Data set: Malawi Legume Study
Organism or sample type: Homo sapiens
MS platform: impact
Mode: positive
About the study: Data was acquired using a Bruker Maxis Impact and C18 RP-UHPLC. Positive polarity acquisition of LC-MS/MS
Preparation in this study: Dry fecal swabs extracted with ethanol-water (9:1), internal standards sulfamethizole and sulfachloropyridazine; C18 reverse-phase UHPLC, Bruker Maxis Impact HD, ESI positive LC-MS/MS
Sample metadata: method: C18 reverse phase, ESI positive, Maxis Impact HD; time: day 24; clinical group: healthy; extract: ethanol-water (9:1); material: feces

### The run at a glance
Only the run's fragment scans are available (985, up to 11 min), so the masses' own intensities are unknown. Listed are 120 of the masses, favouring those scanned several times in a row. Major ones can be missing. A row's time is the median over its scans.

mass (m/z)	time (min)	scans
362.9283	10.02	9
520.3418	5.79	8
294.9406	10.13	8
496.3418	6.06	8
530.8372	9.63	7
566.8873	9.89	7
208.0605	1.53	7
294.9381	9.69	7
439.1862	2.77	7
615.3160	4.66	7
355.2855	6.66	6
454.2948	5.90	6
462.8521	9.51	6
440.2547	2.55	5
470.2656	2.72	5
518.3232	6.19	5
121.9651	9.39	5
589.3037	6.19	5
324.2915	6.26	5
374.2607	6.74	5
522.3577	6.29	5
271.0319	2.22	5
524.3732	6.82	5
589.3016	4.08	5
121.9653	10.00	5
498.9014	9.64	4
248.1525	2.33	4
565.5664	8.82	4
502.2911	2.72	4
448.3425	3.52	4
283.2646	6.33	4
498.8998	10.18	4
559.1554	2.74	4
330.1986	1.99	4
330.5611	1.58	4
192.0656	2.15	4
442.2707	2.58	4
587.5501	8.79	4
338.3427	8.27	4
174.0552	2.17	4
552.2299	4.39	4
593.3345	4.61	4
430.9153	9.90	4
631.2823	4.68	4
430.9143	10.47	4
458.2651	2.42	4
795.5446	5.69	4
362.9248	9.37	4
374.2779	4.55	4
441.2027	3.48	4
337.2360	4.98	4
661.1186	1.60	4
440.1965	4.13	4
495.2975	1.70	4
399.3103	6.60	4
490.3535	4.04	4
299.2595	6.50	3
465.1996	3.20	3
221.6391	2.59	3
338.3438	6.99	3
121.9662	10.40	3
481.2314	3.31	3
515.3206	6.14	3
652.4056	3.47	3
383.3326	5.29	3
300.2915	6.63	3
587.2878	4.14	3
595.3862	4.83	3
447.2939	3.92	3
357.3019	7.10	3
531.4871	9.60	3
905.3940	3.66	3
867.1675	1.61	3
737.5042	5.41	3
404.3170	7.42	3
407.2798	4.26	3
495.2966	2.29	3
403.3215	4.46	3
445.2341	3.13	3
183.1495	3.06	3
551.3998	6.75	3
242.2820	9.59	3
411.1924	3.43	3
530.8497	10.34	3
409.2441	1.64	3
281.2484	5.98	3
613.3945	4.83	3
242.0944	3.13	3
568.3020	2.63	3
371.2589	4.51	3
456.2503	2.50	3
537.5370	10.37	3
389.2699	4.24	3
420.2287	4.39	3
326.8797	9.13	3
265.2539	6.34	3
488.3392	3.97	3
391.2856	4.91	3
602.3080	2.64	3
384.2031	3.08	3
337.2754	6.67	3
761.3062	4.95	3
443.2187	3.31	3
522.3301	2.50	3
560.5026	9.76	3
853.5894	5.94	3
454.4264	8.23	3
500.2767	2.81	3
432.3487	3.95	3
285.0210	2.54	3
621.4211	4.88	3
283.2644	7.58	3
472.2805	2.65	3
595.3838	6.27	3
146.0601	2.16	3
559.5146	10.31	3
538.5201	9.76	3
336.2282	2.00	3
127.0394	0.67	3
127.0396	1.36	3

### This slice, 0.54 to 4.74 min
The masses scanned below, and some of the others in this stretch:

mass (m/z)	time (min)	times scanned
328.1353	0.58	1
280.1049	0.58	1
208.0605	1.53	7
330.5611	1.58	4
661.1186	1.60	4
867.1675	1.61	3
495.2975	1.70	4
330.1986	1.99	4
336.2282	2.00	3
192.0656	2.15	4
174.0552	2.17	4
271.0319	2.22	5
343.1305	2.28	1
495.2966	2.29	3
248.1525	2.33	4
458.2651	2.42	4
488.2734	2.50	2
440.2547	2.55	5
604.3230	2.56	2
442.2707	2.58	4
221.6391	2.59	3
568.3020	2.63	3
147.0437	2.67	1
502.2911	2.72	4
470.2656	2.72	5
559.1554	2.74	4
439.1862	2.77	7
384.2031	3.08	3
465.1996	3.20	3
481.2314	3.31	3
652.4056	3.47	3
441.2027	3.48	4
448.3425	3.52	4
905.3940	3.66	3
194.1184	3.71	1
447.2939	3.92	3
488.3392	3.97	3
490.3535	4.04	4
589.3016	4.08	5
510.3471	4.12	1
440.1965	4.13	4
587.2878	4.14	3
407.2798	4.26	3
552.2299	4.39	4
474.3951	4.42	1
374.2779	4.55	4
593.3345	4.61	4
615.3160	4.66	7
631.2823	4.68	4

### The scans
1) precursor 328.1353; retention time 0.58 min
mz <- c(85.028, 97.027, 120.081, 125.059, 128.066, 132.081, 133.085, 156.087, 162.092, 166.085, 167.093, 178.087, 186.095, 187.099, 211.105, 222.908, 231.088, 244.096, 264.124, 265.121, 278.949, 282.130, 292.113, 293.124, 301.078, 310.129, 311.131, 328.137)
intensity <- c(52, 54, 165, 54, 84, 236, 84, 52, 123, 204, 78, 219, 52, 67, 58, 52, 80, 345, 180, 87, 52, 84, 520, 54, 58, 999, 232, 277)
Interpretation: Mass differences fit 2 H2O to 292.113. By mass alone: 132.081 C9H10N+, 120.081 C8H10N+. Often a marker: 120.081 (phenylalanine immonium); isomers are possible. Formula: undetermined. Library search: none.

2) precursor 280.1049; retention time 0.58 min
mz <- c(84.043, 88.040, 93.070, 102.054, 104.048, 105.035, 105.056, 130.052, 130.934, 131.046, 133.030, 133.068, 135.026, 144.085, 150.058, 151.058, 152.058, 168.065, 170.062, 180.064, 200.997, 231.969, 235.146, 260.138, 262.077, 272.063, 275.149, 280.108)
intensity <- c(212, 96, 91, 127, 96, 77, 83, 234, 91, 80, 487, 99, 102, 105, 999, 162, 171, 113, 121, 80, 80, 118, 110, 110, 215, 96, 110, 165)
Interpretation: By mass alone: 102.054 C4H8NO2+, 93.070 C7H9+, 88.040 C3H6NO2+. Formula: undetermined. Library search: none.

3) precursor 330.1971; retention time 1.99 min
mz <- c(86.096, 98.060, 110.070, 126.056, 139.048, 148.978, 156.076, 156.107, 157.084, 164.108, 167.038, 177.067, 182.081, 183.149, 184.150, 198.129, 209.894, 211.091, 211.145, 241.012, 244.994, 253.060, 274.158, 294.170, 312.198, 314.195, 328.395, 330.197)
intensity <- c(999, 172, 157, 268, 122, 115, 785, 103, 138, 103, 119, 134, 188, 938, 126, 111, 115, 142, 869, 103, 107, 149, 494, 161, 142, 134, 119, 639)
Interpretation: By mass alone: 126.056 C6H8NO2+, 86.096 C5H12N+. Often a marker: 86.096 (leucine or isoleucine immonium); isomers are possible. Formula: undetermined. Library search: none.

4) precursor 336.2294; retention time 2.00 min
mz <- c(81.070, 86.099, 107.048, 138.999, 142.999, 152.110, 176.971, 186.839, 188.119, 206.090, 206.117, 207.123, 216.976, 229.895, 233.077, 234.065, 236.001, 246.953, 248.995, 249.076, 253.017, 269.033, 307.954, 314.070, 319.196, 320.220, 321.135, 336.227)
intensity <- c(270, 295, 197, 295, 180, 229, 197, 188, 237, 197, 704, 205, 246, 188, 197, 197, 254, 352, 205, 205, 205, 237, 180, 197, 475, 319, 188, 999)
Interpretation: Tentative composition C18H30N3O3+. This scan alone may not settle the call. Some main peaks are unassigned, so the spectrum may be mixed.

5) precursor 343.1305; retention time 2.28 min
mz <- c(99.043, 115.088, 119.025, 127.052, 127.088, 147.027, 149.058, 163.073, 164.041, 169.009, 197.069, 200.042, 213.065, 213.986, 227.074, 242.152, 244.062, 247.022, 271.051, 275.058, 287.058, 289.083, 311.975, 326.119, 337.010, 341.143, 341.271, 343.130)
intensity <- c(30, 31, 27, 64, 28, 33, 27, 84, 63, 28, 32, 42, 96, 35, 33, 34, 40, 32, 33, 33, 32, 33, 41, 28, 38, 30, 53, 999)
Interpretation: Tentative composition C18H19N2O5+. This scan alone may not settle the call.

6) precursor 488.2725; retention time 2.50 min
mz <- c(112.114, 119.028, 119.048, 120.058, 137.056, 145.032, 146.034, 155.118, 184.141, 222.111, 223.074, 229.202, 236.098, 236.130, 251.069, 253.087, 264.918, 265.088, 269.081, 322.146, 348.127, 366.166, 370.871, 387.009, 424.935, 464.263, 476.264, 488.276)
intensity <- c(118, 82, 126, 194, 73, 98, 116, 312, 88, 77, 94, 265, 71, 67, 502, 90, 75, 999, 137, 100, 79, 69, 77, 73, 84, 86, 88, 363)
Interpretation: Ion C26H38N3O6+, likely [M+H]+ of C26H37N3O6; structure open. This scan alone may not settle the call.
Annotated peaks:
m/z 119.048 C8H7O+
m/z 137.056 C3H9N2O4+
m/z 146.034 C7H4N3O+
m/z 155.118 C8H15N2O+
m/z 222.111 C12H16NO3+
m/z 236.130 C13H18NO3+
m/z 251.069 C16H11O3+
m/z 253.087 C16H13O3+
m/z 265.088 C17H13O3+
m/z 269.081 C16H13O4+
m/z 366.166 C17H24N3O6+ loss of C9H14
m/z 488.276 C26H38N3O6+ precursor

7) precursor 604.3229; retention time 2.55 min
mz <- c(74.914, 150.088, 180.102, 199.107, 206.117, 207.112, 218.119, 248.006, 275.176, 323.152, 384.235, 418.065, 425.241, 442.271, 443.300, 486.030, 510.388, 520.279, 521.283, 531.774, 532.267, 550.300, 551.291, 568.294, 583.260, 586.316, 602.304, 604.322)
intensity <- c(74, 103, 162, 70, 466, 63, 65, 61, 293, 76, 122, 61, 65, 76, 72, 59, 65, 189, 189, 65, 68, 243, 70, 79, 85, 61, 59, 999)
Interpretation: Mass differences fit C6H10O5 to 442.271. Formula: undetermined. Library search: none.

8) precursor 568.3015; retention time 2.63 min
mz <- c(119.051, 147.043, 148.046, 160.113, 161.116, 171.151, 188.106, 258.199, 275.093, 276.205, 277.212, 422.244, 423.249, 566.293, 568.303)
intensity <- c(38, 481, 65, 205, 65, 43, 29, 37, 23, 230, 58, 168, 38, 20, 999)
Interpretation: Mass differences fit C6H10O4 to 422.244. By mass alone: 160.113 C11H14N+. Formula: undetermined. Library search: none.

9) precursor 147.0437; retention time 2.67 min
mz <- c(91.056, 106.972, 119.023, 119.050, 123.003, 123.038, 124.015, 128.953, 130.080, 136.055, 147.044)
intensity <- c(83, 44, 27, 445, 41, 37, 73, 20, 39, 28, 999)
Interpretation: The ion is C9H7O2+. This scan alone may not settle the call.
Annotated peaks:
m/z 119.050 C8H7O+ loss of CO
m/z 147.044 C9H7O2+ precursor

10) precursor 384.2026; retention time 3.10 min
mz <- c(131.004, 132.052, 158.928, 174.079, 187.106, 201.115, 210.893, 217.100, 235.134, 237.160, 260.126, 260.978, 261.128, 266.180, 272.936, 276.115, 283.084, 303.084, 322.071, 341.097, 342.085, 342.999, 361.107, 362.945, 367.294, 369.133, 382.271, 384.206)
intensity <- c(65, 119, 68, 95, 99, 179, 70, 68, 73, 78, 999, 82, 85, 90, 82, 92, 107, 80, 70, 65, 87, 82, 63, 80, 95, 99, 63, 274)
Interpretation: Formula: undetermined. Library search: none.

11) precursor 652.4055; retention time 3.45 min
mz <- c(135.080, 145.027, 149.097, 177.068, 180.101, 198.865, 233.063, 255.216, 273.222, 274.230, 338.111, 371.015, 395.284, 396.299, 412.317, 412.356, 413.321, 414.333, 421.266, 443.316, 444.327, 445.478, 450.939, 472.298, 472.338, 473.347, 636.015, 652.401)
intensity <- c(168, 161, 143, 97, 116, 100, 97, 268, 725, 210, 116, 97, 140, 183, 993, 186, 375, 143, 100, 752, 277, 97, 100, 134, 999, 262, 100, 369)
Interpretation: Mass differences fit C6H12O6 to 472.338. Formula: undetermined. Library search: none.

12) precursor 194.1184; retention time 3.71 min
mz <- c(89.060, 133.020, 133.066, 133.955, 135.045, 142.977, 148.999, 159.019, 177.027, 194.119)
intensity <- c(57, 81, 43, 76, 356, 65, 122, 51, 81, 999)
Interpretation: Tentative composition C11H16NO2+.

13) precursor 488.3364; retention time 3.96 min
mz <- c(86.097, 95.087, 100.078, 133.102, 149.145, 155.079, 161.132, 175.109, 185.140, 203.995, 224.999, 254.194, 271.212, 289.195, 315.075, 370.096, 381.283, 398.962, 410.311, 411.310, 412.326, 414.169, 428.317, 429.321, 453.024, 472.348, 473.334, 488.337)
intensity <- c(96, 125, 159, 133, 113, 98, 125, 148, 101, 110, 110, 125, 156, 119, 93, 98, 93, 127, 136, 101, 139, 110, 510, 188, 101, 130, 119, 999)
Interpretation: Tentative composition C29H46NO5+.

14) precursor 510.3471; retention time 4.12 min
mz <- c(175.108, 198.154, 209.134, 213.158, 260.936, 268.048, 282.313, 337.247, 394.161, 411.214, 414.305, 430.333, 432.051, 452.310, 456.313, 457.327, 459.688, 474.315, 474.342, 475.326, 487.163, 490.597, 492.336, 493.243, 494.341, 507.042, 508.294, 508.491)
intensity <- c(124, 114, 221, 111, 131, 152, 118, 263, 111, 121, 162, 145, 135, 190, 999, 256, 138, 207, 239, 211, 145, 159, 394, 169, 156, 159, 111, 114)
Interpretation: The ion is C28H48NO7+. This scan alone may not settle the call. Some main peaks are unassigned, so the spectrum may be mixed.

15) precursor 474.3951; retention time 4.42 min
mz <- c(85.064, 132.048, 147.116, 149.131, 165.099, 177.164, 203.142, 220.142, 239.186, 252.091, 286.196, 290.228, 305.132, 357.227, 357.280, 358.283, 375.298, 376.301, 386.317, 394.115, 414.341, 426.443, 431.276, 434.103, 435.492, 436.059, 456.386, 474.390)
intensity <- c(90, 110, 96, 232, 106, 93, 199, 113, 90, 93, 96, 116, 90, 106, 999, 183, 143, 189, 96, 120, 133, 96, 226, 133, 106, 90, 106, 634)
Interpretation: The ion is C30H52NO3+.

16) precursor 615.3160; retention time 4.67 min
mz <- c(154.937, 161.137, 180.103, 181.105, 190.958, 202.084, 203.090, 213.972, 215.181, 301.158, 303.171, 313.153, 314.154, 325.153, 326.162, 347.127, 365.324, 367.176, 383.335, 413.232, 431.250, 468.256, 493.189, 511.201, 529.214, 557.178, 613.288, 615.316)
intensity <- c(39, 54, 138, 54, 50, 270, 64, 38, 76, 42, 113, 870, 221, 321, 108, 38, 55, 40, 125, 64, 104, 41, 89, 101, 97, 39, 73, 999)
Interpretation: [M+Na]+ of C33H44N4O6; best candidate, uncertain: Urobilinogen, CCC1=C(C)C(Cc2[nH]c(Cc3[nH]c(CC4NC(=O)C(C)=C4CC)c(C)c3CCC(=O)O)c(CCC(=O)O)c2C)NC1=O. Likely class: Tetrapyrroles and derivatives.
Candidates for C33H44N4O6 [M+Na]+, with the chance of each:
62% Urobilinogen, CCC1=C(C)C(Cc2[nH]c(Cc3[nH]c(CC4NC(=O)C(C)=C4CC)c(C)c3CCC(=O)O)c(CCC(=O)O)c2C)NC1=O
9% CCC1=C(C)C(Cc2[nH]c(Cc3[nH]c(CC4NC(=O)C(CC)=C4C)c(C)c3CCC(=O)O)c(CCC(=O)O)c2C)NC1=O
29% other
Annotated peaks:
m/z 180.103 C10H14NO2+
m/z 202.084 C10H13NNaO2+
m/z 215.181 C16H23+
m/z 468.256 C31H34NO3+
m/z 615.316 C33H44N4NaO6+ precursor

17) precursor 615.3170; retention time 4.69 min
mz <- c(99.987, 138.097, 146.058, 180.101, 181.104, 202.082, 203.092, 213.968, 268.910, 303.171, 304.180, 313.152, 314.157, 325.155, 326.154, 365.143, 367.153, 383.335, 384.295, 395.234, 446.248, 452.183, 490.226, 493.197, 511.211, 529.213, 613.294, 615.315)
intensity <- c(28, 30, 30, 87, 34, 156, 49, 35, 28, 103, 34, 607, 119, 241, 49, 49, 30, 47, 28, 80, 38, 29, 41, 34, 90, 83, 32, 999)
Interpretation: [M+Na]+ of C33H44N4O6; best candidate, uncertain: Urobilinogen, CCC1=C(C)C(Cc2[nH]c(Cc3[nH]c(CC4NC(=O)C(C)=C4CC)c(C)c3CCC(=O)O)c(CCC(=O)O)c2C)NC1=O.
Candidates for C33H44N4O6 [M+Na]+, with the chance of each:
63% Urobilinogen, CCC1=C(C)C(Cc2[nH]c(Cc3[nH]c(CC4NC(=O)C(C)=C4CC)c(C)c3CCC(=O)O)c(CCC(=O)O)c2C)NC1=O
9% CCC1=C(C)C(Cc2[nH]c(Cc3[nH]c(CC4NC(=O)C(CC)=C4C)c(C)c3CCC(=O)O)c(CCC(=O)O)c2C)NC1=O
28% other
Annotated peaks:
m/z 146.058 C7H9NNaO+
m/z 202.082 C7H12N3O4+
m/z 326.154 C23H20NO+
m/z 490.226 C29H32NO6+ loss of C4H12N3Na
m/z 511.211 C30H32NaO6+ loss of C3H12N4
m/z 615.315 C33H44N4NaO6+ precursor

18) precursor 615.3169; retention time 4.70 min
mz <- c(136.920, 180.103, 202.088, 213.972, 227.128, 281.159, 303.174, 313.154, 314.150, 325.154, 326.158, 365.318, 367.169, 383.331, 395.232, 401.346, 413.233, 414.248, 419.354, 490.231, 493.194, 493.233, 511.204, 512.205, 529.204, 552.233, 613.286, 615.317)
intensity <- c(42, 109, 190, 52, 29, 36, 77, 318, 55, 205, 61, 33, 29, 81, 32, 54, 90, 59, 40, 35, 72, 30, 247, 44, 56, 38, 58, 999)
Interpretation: [M+Na]+ of C33H44N4O6; best candidate, uncertain: Urobilinogen, CCC1=C(C)C(Cc2[nH]c(Cc3[nH]c(CC4NC(=O)C(C)=C4CC)c(C)c3CCC(=O)O)c(CCC(=O)O)c2C)NC1=O. Likely class: Tetrapyrroles and derivatives.
Candidates for C33H44N4O6 [M+Na]+, with the chance of each:
58% Urobilinogen, CCC1=C(C)C(Cc2[nH]c(Cc3[nH]c(CC4NC(=O)C(C)=C4CC)c(C)c3CCC(=O)O)c(CCC(=O)O)c2C)NC1=O
7% CCC1=C(C)C(Cc2[nH]c(Cc3[nH]c(CC4NC(=O)C(CC)=C4C)c(C)c3CCC(=O)O)c(CCC(=O)O)c2C)NC1=O
35% other
Annotated peaks:
m/z 180.103 C10H14NO2+
m/z 202.088 C12H12NO2+
m/z 529.204 C27H30N4NaO6+ loss of C6H14
m/z 615.317 C33H44N4NaO6+ precursor

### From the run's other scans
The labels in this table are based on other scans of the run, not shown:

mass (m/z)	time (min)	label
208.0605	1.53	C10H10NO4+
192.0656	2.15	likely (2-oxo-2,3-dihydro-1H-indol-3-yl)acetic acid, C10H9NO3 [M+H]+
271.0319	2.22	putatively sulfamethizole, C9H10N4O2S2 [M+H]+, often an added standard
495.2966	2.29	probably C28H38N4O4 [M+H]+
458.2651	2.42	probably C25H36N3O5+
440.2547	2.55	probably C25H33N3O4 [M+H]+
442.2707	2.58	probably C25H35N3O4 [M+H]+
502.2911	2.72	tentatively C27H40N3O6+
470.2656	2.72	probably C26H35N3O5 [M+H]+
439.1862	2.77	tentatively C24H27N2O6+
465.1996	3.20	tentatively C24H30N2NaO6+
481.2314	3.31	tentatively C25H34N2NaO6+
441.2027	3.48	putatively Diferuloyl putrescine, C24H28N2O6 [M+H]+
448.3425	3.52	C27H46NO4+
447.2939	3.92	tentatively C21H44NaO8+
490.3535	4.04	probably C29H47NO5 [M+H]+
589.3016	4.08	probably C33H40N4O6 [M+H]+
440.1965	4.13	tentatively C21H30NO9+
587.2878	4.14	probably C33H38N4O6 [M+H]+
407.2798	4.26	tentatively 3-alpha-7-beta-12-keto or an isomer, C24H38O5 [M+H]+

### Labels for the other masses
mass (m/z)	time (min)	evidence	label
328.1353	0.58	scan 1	unknown
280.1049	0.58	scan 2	unknown
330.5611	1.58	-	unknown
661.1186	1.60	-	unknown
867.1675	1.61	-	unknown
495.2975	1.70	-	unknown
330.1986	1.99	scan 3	unknown
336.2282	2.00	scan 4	tentatively C18H30N3O3+ (the spectrum may be mixed)
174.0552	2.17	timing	probably [M+H-H2O]+ of the molecule that gives 192.0656 (likely (2-oxo-2,3-dihydro-1H-indol-3-yl)acetic acid)
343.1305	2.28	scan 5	tentatively C18H19N2O5+
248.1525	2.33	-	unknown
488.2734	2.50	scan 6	probably C26H37N3O6 [M+H]+
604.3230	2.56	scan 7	unknown
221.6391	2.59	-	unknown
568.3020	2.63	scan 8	unknown
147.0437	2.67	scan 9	probably C9H7O2+
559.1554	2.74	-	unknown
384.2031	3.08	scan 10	unknown
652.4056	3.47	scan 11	unknown
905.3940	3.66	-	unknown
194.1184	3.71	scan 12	tentatively C11H16NO2+
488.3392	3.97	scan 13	tentatively C29H46NO5+
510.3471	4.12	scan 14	probably C28H48NO7+ (the spectrum may be mixed)
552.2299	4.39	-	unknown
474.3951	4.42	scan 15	probably C30H52NO3+
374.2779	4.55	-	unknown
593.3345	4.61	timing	probably [M+H]+ of the molecule that gives 615.3160 (tentatively Urobilinogen)
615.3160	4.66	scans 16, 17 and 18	tentatively Urobilinogen, C33H44N4O6 [M+Na]+
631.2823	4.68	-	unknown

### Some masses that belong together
- At 2.15 min, 2 masses probably come from one molecule, likely (2-oxo-2,3-dihydro-1H-indol-3-yl)acetic acid (C10H9NO3): 192.0656 [M+H]+ and 174.0552 [M+H-H2O]+.
- At 4.66 min, 2 masses probably come from one molecule, tentatively Urobilinogen (C33H44N4O6): 615.3160 [M+Na]+ and 593.3345 [M+H]+.